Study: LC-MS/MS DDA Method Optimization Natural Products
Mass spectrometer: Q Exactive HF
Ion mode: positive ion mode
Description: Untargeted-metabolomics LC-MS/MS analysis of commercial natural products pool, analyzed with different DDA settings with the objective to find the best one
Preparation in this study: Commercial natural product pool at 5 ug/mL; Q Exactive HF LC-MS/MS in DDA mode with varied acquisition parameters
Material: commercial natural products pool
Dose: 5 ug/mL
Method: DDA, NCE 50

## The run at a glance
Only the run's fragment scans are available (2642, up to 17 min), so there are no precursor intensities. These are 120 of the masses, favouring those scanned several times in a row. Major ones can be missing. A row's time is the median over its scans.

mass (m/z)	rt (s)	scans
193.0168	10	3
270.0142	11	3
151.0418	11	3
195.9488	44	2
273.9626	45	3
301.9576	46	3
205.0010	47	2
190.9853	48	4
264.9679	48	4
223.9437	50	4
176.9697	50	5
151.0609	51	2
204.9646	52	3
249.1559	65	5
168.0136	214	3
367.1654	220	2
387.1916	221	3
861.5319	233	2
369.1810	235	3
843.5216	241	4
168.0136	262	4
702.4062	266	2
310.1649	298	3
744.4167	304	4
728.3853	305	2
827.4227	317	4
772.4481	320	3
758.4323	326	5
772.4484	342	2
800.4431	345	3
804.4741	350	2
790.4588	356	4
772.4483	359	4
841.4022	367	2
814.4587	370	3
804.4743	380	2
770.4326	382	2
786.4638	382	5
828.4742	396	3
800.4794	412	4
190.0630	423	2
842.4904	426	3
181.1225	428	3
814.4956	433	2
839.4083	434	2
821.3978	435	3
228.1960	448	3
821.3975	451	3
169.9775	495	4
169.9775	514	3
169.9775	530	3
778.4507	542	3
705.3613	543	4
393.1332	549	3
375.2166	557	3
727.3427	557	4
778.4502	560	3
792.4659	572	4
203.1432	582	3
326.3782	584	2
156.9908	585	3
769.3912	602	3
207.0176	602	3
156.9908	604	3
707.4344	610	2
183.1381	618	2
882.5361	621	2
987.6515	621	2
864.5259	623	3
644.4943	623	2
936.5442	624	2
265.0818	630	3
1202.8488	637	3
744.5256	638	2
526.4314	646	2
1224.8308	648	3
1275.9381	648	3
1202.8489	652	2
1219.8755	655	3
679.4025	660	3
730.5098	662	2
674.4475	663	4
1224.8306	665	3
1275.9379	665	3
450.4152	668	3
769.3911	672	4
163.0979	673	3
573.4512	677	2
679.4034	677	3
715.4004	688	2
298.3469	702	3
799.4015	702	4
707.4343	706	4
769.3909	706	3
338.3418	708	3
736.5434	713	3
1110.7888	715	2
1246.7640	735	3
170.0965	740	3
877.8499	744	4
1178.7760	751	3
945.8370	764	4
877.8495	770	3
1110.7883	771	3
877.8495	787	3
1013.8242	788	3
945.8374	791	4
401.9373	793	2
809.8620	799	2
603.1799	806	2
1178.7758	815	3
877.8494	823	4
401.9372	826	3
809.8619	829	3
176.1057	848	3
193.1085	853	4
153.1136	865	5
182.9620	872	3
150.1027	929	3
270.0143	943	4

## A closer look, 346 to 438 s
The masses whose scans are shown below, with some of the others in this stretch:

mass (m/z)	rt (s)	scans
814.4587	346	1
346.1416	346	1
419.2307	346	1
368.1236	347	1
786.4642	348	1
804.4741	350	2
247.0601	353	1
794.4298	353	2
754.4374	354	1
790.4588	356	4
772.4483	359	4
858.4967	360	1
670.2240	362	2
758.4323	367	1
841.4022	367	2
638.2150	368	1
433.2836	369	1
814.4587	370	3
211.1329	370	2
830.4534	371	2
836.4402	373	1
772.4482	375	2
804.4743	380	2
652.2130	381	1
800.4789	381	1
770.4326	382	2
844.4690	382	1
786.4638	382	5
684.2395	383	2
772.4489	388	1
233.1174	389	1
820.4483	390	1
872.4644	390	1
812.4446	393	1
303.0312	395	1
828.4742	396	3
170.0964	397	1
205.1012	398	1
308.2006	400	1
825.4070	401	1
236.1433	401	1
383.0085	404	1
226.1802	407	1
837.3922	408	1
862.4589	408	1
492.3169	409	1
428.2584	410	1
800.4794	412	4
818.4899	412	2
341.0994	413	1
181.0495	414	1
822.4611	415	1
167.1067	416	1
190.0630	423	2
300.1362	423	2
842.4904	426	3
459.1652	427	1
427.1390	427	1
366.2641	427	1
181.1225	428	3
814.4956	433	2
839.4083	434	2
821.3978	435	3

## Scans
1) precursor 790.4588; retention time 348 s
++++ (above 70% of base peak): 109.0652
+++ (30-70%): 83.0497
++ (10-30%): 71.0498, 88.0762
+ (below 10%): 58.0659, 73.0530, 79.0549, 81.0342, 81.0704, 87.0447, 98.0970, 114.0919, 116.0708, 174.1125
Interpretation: The ion is C39H68NO15+. Likely class: Fatty Acyls.
Assigned peaks: 58.0659 C3H8N+; 71.0498 C4H7O+; 79.0549 C6H7+; 81.0704 C6H9+; 83.0497 C5H7O+; 87.0447 C4H7O2+; 88.0762 C4H10NO+; 98.0970 C6H12N+; 109.0652 C7H9O+; 116.0708 C5H10NO2+; 174.1125 C8H16NO3+

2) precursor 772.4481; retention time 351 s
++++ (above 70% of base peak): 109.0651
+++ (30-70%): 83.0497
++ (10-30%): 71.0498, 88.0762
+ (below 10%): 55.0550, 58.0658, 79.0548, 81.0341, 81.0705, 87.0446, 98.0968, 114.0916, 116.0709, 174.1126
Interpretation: The ion is C39H66NO14+.
Assigned peaks: 58.0658 C3H8N+; 71.0498 C4H7O+; 79.0548 C6H7+; 81.0705 C6H9+; 83.0497 C5H7O+; 87.0446 C4H7O2+; 88.0762 C4H10NO+; 98.0968 C6H12N+; 109.0651 C7H9O+; 116.0709 C5H10NO2+; 174.1126 C8H16NO3+

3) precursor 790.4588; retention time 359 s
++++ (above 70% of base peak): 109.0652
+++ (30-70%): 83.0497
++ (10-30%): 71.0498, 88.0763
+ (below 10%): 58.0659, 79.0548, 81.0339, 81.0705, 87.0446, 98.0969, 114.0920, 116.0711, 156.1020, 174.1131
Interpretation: The ion is C39H68NO15+. Likely class: Fatty Acyls.
Assigned peaks: 58.0659 C3H8N+; 71.0498 C4H7O+; 79.0548 C6H7+; 81.0705 C6H9+; 83.0497 C5H7O+; 87.0446 C4H7O2+; 88.0763 C4H10NO+; 98.0969 C6H12N+; 109.0652 C7H9O+; 116.0711 C5H10NO2+

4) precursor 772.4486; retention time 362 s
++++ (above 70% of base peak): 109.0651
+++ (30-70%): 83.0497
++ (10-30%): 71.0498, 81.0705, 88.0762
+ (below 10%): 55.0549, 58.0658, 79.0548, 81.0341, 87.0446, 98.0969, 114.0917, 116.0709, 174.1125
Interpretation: The ion is C39H66NO14+.
Assigned peaks: 58.0658 C3H8N+; 71.0498 C4H7O+; 79.0548 C6H7+; 81.0705 C6H9+; 83.0497 C5H7O+; 88.0762 C4H10NO+; 98.0969 C6H12N+; 109.0651 C7H9O+; 174.1125 C8H16NO3+

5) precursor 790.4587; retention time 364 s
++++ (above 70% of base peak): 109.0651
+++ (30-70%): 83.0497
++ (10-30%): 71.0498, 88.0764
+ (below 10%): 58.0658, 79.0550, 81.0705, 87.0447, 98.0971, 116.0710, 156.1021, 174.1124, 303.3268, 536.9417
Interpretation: The ion is C39H68NO15+.
Assigned peaks: 71.0498 C4H7O+; 79.0550 C6H7+; 81.0705 C6H9+; 83.0497 C5H7O+; 87.0447 C4H7O2+; 88.0764 C4H10NO+; 109.0651 C7H9O+; 116.0710 C5H10NO2+; 156.1021 C8H14NO2+; 174.1124 C8H16NO3+

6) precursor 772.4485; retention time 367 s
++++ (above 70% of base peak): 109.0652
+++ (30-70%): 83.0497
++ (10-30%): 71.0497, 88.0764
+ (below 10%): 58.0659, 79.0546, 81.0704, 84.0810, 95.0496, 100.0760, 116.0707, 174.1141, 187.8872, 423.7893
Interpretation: The ion is C39H66NO14+.
Assigned peaks: 58.0659 C3H8N+; 71.0497 C4H7O+; 79.0546 C6H7+; 81.0704 C6H9+; 83.0497 C5H7O+; 88.0764 C4H10NO+; 109.0652 C7H9O+; 116.0707 C5H10NO2+

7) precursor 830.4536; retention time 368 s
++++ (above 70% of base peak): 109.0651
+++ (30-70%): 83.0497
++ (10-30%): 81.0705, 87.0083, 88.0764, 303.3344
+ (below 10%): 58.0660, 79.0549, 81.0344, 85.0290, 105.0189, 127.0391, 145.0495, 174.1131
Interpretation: Ion C41H68NO16+, likely [M+H]+ of C41H67NO16; structure open.
Assigned peaks: 58.0660 C3H8N+; 79.0549 C6H7+; 81.0344 C5H5O+; 81.0705 C6H9+; 83.0497 C5H7O+; 85.0290 C4H5O2+; 87.0083 C3H3O3+; 88.0764 C4H10NO+; 105.0189 C3H5O4+; 109.0651 C7H9O+; 127.0391 C6H7O3+; 145.0495 C6H9O4+; 174.1131 C8H16NO3+

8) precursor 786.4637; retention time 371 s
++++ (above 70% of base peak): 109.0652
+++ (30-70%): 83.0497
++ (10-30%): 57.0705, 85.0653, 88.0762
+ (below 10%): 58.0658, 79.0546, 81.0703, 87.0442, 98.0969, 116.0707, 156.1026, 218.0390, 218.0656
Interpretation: Turimycin H-5, COC1C(O)CC(=O)OC(C)CC=CC=CC(O)C(C)CC(CC=O)C1OC1OC(C)C(OC2CC(C)(O)C(OC(=O)CC(C)C)C(C)O2)C(N(C)C)C1O or a close isomer (C40H67NO14, [M+H]+).
Assigned peaks: 57.0705 C4H9+; 58.0658 C3H8N+; 79.0546 C6H7+; 81.0703 C6H9+; 83.0497 C5H7O+; 85.0653 C5H9O+; 87.0442 C4H7O2+; 88.0762 C4H10NO+; 98.0969 C6H12N+; 109.0652 C7H9O+; 116.0707 C5H10NO2+; 218.0656 C8H12NO6+
Candidates for C40H67NO14 [M+H]+, with the chance of each: Turimycin H-5, COC1C(O)CC(=O)OC(C)CC=CC=CC(O)C(C)CC(CC=O)C1OC1OC(C)C(OC2CC(C)(O)C(OC(=O)CC(C)C)C(C)O2)C(N(C)C)C1O, p=0.45; CCCC(=O)OC1C(C)OC(OC2C(C)OC(OC3C(CC=O)CC(C)C(O)C=CC=CCC(C)OC(=O)CC(O)C3OC)C(O)C2N(C)C)CC1(C)OC, p=0.05; none of these, p=0.50

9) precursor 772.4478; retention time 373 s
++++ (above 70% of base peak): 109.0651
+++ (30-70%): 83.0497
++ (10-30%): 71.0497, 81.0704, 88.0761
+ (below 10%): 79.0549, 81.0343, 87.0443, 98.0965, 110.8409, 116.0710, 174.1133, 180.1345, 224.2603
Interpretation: The ion is C39H66NO14+. Likely class: Organooxygen compounds.
Assigned peaks: 71.0497 C4H7O+; 79.0549 C6H7+; 81.0704 C6H9+; 83.0497 C5H7O+; 88.0761 C4H10NO+; 98.0965 C6H12N+; 109.0651 C7H9O+; 116.0710 C5H10NO2+; 174.1133 C8H16NO3+

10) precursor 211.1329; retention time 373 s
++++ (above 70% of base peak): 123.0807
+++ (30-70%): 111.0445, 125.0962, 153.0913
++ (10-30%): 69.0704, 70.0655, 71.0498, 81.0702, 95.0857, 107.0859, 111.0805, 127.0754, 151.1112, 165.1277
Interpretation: Formula only (level 4): ion C12H19O3+; adduct uncertain.
Assigned peaks: 69.0704 C5H9+ (loss of C7H10O3); 71.0498 C4H7O+ (loss of C8H12O2); 81.0702 C6H9+ (loss of C6H10O3); 95.0857 C7H11+ (loss of C5H8O3); 107.0859 C8H11+ (loss of C4H8O3); 111.0445 C6H7O2+ (loss of C6H12O); 111.0805 C7H11O+ (loss of C5H8O2); 123.0807 C8H11O+ (loss of C4H8O2); 125.0962 C8H13O+ (loss of C4H6O2); 127.0754 C7H11O2+ (loss of C5H8O); 151.1112 C10H15O+ (loss of C2H4O2); 153.0913 C9H13O2+ (loss of C3H6O); 165.1277 C11H17O+ (loss of CH2O2)

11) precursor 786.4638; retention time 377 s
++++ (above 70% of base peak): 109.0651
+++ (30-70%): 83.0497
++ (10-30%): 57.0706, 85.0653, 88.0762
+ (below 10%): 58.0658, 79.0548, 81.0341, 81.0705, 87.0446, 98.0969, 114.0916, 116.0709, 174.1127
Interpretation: Formula C40H67NO14, ion [M+H]+. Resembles Turimycin H-5 (COC1C(O)CC(=O)OC(C)CC=CC=CC(O)C(C)CC(CC=O)C1OC1OC(C)C(OC2CC(C)(O)C(OC(=O)CC(C)C)C(C)O2)C(N(C)C)C1O) but not peak for peak; possibly an isomer.
Assigned peaks: 57.0706 C4H9+; 58.0658 C3H8N+; 79.0548 C6H7+; 81.0341 C5H5O+; 81.0705 C6H9+; 83.0497 C5H7O+; 85.0653 C5H9O+; 87.0446 C4H7O2+; 88.0762 C4H10NO+; 98.0969 C6H12N+; 109.0651 C7H9O+; 114.0916 C6H12NO+; 116.0709 C5H10NO2+; 174.1127 C8H16NO3+

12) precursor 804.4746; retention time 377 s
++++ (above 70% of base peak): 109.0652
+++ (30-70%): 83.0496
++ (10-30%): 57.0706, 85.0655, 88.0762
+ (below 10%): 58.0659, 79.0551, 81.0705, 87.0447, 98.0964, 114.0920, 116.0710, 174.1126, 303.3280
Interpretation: The ion is C40H70NO15+.
Assigned peaks: 57.0706 C4H9+; 58.0659 C3H8N+; 79.0551 C6H7+; 81.0705 C6H9+; 83.0496 C5H7O+; 85.0655 C5H9O+; 87.0447 C4H7O2+; 88.0762 C4H10NO+; 98.0964 C6H12N+; 109.0652 C7H9O+; 116.0710 C5H10NO2+; 174.1126 C8H16NO3+

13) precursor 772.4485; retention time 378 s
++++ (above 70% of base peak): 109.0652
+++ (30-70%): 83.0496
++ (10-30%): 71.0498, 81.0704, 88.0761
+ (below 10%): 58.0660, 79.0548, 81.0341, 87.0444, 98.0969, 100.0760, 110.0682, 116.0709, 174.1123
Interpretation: The ion is C39H66NO14+.
Assigned peaks: 58.0660 C3H8N+; 71.0498 C4H7O+; 79.0548 C6H7+; 81.0341 C5H5O+; 81.0704 C6H9+; 83.0496 C5H7O+; 88.0761 C4H10NO+; 98.0969 C6H12N+; 109.0652 C7H9O+

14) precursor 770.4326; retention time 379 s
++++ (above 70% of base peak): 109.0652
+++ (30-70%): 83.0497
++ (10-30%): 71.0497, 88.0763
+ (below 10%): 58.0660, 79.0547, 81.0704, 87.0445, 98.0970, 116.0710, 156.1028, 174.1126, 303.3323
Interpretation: The ion is C39H64NO14+. Likely class: Organooxygen compounds.
Assigned peaks: 71.0497 C4H7O+; 79.0547 C6H7+; 81.0704 C6H9+; 83.0497 C5H7O+; 88.0763 C4H10NO+; 98.0970 C6H12N+; 109.0652 C7H9O+; 116.0710 C5H10NO2+

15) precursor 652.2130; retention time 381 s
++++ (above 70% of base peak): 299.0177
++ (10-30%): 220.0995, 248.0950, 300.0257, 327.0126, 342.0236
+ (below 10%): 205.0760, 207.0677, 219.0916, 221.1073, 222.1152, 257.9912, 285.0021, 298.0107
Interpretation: The ion is C32H39BrN5O5+. This ion alone may not settle the call.
Assigned peaks: 205.0760 C14H9N2+; 207.0677 C12H7N4+; 219.0916 C15H11N2+; 220.0995 C15H12N2+•; 221.1073 C15H13N2+; 248.0950 C16H12N2O+•; 257.9912 C13H9BrN+; 285.0021 C14H10BrN2+; 299.0177 C15H12BrN2+; 300.0257 C15H13BrN2+•; 327.0126 C16H12BrN2O+; 342.0236 C16H13BrN3O+

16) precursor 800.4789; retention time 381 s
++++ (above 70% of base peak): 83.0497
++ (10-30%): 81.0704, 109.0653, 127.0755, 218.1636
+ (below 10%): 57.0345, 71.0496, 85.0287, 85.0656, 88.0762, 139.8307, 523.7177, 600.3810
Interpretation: The ion is C41H70NO14+.
Assigned peaks: 81.0704 C6H9+; 83.0497 C5H7O+; 85.0287 C4H5O2+; 88.0762 C4H10NO+; 109.0653 C7H9O+; 127.0755 C7H11O2+

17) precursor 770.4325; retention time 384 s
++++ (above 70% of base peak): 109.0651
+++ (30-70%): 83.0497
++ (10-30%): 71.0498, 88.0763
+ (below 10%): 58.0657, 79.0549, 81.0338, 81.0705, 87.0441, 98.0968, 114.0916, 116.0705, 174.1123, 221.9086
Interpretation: The ion is C39H64NO14+.
Assigned peaks: 71.0498 C4H7O+; 79.0549 C6H7+; 81.0705 C6H9+; 83.0497 C5H7O+; 88.0763 C4H10NO+; 98.0968 C6H12N+; 109.0651 C7H9O+; 174.1123 C8H16NO3+

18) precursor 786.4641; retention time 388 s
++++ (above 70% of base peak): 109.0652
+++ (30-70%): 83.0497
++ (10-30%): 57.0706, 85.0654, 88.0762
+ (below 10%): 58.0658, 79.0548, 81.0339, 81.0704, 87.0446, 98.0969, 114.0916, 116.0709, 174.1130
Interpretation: C40H67NO14, [M+H]+: Turimycin H-5 or an isomer (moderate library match). COC1C(O)CC(=O)OC(C)CC=CC=CC(O)C(C)CC(CC=O)C1OC1OC(C)C(OC2CC(C)(O)C(OC(=O)CC(C)C)C(C)O2)C(N(C)C)C1O.
Assigned peaks: 57.0706 C4H9+; 58.0658 C3H8N+; 79.0548 C6H7+; 81.0339 C5H5O+; 81.0704 C6H9+; 83.0497 C5H7O+; 85.0654 C5H9O+; 87.0446 C4H7O2+; 88.0762 C4H10NO+; 98.0969 C6H12N+; 109.0652 C7H9O+; 114.0916 C6H12NO+; 116.0709 C5H10NO2+; 174.1130 C8H16NO3+

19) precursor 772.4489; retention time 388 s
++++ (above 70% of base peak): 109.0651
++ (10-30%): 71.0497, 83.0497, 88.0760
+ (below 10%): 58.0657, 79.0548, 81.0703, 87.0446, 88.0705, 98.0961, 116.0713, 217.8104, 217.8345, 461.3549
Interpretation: Ion C39H66NO14+, likely [M+H]+ of C39H65NO14; structure open.
Assigned peaks: 71.0497 C4H7O+; 79.0548 C6H7+; 81.0703 C6H9+; 83.0497 C5H7O+; 88.0760 C4H10NO+; 109.0651 C7H9O+
Candidates for C39H65NO14 [M+H]+, with the chance of each: Leucomycin A5, CCCC(=O)OC1C(C)OC(OC2C(C)OC(OC3C(CC=O)CC(C)C(O)C=CC=CCC(C)OC(=O)CC(O)C3OC)C(O)C2N(C)C)CC1(C)O, p=0.45; COC1C(O)CC(=O)OC(C)CC=CC=CC(O)C(C)CC(CC=O)C1OC1OC(C)C(OC2CC(C)(O)C(OC(=O)C(C)C)C(C)O2)C(N(C)C)C1O (in silico), p=0.04; none of these, p=0.51

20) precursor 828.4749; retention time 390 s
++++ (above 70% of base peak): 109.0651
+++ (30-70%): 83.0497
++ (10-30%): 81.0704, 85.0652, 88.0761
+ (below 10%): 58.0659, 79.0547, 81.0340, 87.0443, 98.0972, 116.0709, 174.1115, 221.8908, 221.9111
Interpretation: Neutral formula C42H69NO15 ([M+H]+); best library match josamycin, SMILES COC1C(OC(C)=O)CC(=O)OC(C)CC=CC=CC(O)C(C)CC(CC=O)C1OC1OC(C)C(OC2CC(C)(O)C(OC(=O)CC(C)C)C(C)O2)C(N(C)C)C1O.
Assigned peaks: 79.0547 C6H7+; 81.0340 C5H5O+; 81.0704 C6H9+; 83.0497 C5H7O+; 85.0652 C5H9O+ from *C(=O)CC(C)C; 87.0443 C4H7O2+; 88.0761 C4H10NO+; 98.0972 C6H12N+; 109.0651 C7H9O+; 116.0709 C5H10NO2+

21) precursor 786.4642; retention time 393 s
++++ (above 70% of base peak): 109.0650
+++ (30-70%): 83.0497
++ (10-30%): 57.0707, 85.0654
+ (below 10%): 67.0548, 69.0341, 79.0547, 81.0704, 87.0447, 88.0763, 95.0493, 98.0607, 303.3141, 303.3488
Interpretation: The ion is C40H68NO14+.
Assigned peaks: 57.0707 C4H9+; 67.0548 C5H7+; 69.0341 C4H5O+; 79.0547 C6H7+; 81.0704 C6H9+; 83.0497 C5H7O+; 85.0654 C5H9O+; 87.0447 C4H7O2+; 88.0763 C4H10NO+; 95.0493 C6H7O+; 98.0607 C5H8NO+; 109.0650 C7H9O+

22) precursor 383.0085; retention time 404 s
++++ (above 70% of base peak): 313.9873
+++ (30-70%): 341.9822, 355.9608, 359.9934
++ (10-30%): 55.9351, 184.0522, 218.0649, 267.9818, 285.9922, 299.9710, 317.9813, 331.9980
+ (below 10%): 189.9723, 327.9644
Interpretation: Likely inorganic or metal-containing ion.

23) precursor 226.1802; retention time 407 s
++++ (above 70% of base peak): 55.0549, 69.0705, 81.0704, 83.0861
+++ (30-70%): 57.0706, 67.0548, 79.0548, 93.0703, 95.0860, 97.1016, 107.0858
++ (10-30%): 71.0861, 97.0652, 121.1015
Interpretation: The ion is C13H24NO2+.
Assigned peaks: 55.0549 C4H7+ (loss of C9H17NO2); 57.0706 C4H9+ (loss of C9H15NO2); 67.0548 C5H7+ (loss of C8H17NO2); 69.0705 C5H9+ (loss of C8H15NO2); 71.0861 C5H11+ (loss of C8H13NO2); 79.0548 C6H7+ (loss of C7H17NO2); 81.0704 C6H9+ (loss of C7H15NO2); 83.0861 C6H11+ (loss of C7H13NO2); 93.0703 C7H9+ (loss of C6H15NO2); 95.0860 C7H11+ (loss of C6H13NO2); 97.0652 C6H9O+ (loss of C7H15NO); 97.1016 C7H13+ (loss of C6H11NO2); 107.0858 C8H11+ (loss of C5H13NO2); 121.1015 C9H13+ (loss of C4H11NO2)

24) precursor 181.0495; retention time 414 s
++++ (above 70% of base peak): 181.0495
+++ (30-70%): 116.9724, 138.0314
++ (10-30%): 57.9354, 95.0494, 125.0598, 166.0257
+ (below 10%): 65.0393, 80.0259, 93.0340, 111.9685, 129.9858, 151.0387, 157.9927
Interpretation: The ion is C9H9O4+.
Assigned peaks: 65.0393 C5H5+ (loss of C4H4O4); 80.0259 C5H4O+•; 93.0340 C6H5O+ (loss of C3H4O3); 95.0494 C6H7O+ (loss of C3H2O3); 125.0598 C7H9O2+ (loss of C2O2); 138.0314 C7H6O3+•; 151.0387 C8H7O3+ (loss of CH2O); 166.0257 C8H6O4+•; 181.0495 C9H9O4+ (precursor)

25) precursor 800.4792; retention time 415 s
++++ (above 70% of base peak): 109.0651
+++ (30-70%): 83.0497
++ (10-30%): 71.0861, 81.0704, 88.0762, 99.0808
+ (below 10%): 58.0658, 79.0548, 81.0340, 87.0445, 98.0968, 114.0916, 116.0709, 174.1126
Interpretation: The ion is C41H70NO14+.
Assigned peaks: 71.0861 C5H11+; 79.0548 C6H7+; 81.0704 C6H9+; 83.0497 C5H7O+; 87.0445 C4H7O2+; 88.0762 C4H10NO+; 98.0968 C6H12N+; 99.0808 C6H11O+; 109.0651 C7H9O+; 116.0709 C5H10NO2+; 174.1126 C8H16NO3+

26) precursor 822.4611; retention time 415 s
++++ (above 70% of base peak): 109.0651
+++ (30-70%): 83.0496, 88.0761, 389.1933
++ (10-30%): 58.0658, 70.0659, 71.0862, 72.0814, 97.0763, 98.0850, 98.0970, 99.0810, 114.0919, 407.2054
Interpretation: Best ion formula, uncertain: C41H69NNaO14+. A better scan would help confirm this.
Assigned peaks: 58.0658 C3H8N+; 70.0659 C4H8N+; 71.0862 C5H11+; 72.0814 C4H10N+; 83.0496 C5H7O+; 88.0761 C4H10NO+; 98.0970 C6H12N+; 99.0810 C6H11O+; 109.0651 C7H9O+; 114.0919 C6H12NO+; 389.1933 C20H30NaO6+; 407.2054 C20H32NaO7+
Candidates for C41H69NO14 [M+Na]+, with the chance of each: Leucomycin A13, CCCCCC(=O)OC1C(C)OC(OC2C(C)OC(OC3C(CC=O)CC(C)C(O)C=CC=CCC(C)OC(=O)CC(O)C3OC)C(O)C2N(C)C)CC1(C)O, p=0.25; CCCCC(=O)OC1C(C)OC(OC2C(C)OC(OC3C(CC=O)CC(C)C(O)C=CC=CCC(C)OC(=O)CC(O)C3OC)C(O)C2N(C)C)CC1(C)OC, p=0.04; CCC1CC=CC=CC(O)C(C)CC(CC=O)C(OC2OC(C)C(OC3CC(C)(O)C(OC(=O)CC(C)C)C(C)O3)C(N(C)C)C2O)C(OC)C(O)CC(=O)O1, p=0.03; none of these, p=0.68

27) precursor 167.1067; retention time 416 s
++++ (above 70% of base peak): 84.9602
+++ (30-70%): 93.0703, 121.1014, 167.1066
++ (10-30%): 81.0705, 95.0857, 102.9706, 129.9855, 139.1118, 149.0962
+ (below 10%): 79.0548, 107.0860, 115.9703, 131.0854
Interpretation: Ion C10H15O2+, likely [M+H]+ of C10H14O2; structure open.
Assigned peaks: 79.0548 C6H7+ (loss of C4H8O2); 81.0705 C6H9+ (loss of C4H6O2); 93.0703 C7H9+ (loss of C3H6O2); 95.0857 C7H11+ (loss of C3H4O2); 107.0860 C8H11+ (loss of C2H4O2); 121.1014 C9H13+ (loss of CH2O2); 131.0854 C10H11+ (loss of 2 H2O); 139.1118 C9H15O+ (loss of CO); 149.0962 C10H13O+ (loss of H2O); 167.1066 C10H15O2+ (precursor)

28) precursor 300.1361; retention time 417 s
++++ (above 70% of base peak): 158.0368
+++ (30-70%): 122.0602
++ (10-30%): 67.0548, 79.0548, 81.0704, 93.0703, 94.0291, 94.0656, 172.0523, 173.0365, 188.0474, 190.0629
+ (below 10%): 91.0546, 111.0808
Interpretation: Candidate ion formulas, none certain: C14H23NO4P+ 0.56; C15H23ClNO3+ 0.12. If C14H23NO4P+: fragment formulas: 190.0629 C7H13NO3P+, 188.0474 C7H11NO3P+, 173.0365 C7H10O3P+, 122.0602 C7H8NO+, 111.0808 C7H11O+, 94.0656 C6H8N+, 94.0291 C5H4NO+, 93.0703 C7H9+, 91.0546 C7H7+, 81.0704 C6H9+, 79.0548 C6H7+, 67.0548 C5H7+. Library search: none.

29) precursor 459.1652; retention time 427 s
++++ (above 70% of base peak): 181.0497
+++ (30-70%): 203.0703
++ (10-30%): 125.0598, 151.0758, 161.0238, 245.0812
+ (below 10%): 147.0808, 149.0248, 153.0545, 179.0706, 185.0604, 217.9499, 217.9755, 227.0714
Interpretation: Best ion formula, uncertain: C24H27O9+.
Assigned peaks: 125.0598 C7H9O2+; 147.0808 C10H11O+; 151.0758 C9H11O2+; 153.0545 C8H9O3+; 161.0238 C9H5O3+; 179.0706 C10H11O3+; 181.0497 C9H9O4+; 185.0604 C12H9O2+; 203.0703 C12H11O3+; 227.0714 C14H11O3+; 245.0812 C14H13O4+

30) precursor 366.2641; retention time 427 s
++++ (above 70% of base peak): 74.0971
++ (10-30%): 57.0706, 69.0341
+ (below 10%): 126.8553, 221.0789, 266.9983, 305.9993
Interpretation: The ion is C21H36NO4+.
Assigned peaks: 57.0706 C4H9+; 69.0341 C4H5O+; 74.0971 C4H12N+

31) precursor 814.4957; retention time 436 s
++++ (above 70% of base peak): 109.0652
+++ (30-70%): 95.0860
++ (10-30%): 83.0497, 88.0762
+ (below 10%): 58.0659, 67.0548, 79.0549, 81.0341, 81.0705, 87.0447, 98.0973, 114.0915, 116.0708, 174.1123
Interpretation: The ion is C42H72NO14+.
Assigned peaks: 79.0549 C6H7+; 81.0705 C6H9+; 83.0497 C5H7O+; 87.0447 C4H7O2+; 88.0762 C4H10NO+; 95.0860 C7H11+; 98.0973 C6H12N+; 109.0652 C7H9O+; 116.0708 C5H10NO2+; 174.1123 C8H16NO3+

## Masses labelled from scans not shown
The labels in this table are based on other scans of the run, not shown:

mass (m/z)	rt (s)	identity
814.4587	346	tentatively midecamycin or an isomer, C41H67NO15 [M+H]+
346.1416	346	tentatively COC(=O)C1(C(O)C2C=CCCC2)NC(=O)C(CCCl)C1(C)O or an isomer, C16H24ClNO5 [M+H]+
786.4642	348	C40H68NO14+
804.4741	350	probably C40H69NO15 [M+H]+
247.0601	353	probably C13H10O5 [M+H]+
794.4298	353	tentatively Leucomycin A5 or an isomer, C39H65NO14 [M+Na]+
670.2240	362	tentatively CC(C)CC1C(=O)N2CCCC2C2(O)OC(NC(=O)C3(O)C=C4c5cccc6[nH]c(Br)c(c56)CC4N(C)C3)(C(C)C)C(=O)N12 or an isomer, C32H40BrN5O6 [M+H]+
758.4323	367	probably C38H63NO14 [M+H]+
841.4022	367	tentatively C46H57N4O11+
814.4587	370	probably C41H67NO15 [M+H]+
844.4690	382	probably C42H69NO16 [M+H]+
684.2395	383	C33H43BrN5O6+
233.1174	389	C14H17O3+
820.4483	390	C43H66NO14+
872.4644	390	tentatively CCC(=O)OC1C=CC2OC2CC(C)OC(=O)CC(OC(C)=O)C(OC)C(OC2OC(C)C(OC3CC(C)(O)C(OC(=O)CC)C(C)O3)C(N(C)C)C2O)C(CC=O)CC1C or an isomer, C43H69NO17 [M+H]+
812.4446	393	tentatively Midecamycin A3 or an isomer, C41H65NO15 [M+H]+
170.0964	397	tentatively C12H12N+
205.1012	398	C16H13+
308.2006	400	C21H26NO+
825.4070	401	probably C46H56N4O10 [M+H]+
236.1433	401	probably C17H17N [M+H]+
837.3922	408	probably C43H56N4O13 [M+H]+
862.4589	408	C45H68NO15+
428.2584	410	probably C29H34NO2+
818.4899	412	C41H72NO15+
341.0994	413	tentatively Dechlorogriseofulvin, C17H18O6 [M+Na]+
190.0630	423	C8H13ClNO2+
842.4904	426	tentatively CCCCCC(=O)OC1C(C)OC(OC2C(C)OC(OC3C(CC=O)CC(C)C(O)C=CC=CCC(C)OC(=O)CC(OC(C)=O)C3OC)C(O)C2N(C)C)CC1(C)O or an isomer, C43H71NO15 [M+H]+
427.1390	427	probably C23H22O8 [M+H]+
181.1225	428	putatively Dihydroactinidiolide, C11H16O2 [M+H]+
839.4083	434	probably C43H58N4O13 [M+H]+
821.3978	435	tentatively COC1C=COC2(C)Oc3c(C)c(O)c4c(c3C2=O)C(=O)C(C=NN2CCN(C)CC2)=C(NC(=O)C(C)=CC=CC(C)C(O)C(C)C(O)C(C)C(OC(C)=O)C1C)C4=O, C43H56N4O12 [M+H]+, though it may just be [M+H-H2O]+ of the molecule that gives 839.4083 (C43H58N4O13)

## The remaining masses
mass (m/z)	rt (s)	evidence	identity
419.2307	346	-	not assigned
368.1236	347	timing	probably [M+Na]+ of the molecule that gives 346.1416 (tentatively COC(=O)C1(C(O)C2C=CCCC2)NC(=O)C(CCCl)C1(C)O or an isomer)
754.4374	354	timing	probably [M+H-H2O]+ of the molecule that gives 794.4298 (tentatively Leucomycin A5 or an isomer)
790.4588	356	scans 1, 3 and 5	C39H68NO15+
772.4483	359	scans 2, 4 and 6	C39H66NO14+
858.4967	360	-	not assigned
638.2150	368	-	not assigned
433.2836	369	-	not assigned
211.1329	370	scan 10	C12H19O3+
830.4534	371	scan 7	probably C41H67NO16 [M+H]+
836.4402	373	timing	probably [M+Na]+ of the molecule that gives 814.4587 (C41H67NO15)
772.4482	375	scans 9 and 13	C39H66NO14+
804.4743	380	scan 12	C40H70NO15+
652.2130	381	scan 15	probably C32H39BrN5O5+
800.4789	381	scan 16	C41H70NO14+
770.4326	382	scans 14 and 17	C39H64NO14+
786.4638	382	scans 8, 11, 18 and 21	Turimycin H-5 or an isomer, C40H67NO14 [M+H]+
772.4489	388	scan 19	probably C39H65NO14 [M+H]+
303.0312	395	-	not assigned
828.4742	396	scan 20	putatively josamycin, C42H69NO15 [M+H]+
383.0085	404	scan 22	probably an inorganic or metal-containing ion
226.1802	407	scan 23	C13H24NO2+
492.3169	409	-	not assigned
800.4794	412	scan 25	C41H70NO14+
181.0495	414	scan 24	C9H9O4+
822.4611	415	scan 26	tentatively C41H69NNaO14+
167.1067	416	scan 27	probably C10H14O2 [M+H]+
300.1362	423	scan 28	not assigned
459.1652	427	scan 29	tentatively C24H27O9+
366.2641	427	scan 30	C21H36NO4+
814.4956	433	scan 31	C42H72NO14+

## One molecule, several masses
- At 346 s, 2 masses probably come from one molecule, tentatively COC(=O)C1(C(O)C2C=CCCC2)NC(=O)C(CCCl)C1(C)O or an isomer (C16H24ClNO5): 346.1416 [M+H]+ and 368.1236 [M+Na]+.
- At 353 s, 2 masses probably come from one molecule, tentatively Leucomycin A5 or an isomer (C39H65NO14): 794.4298 [M+Na]+ and 754.4374 [M+H-H2O]+.
- At 370 s, 2 masses probably come from one molecule, C41H67NO15: 814.4587 [M+H]+ and 836.4402 [M+Na]+.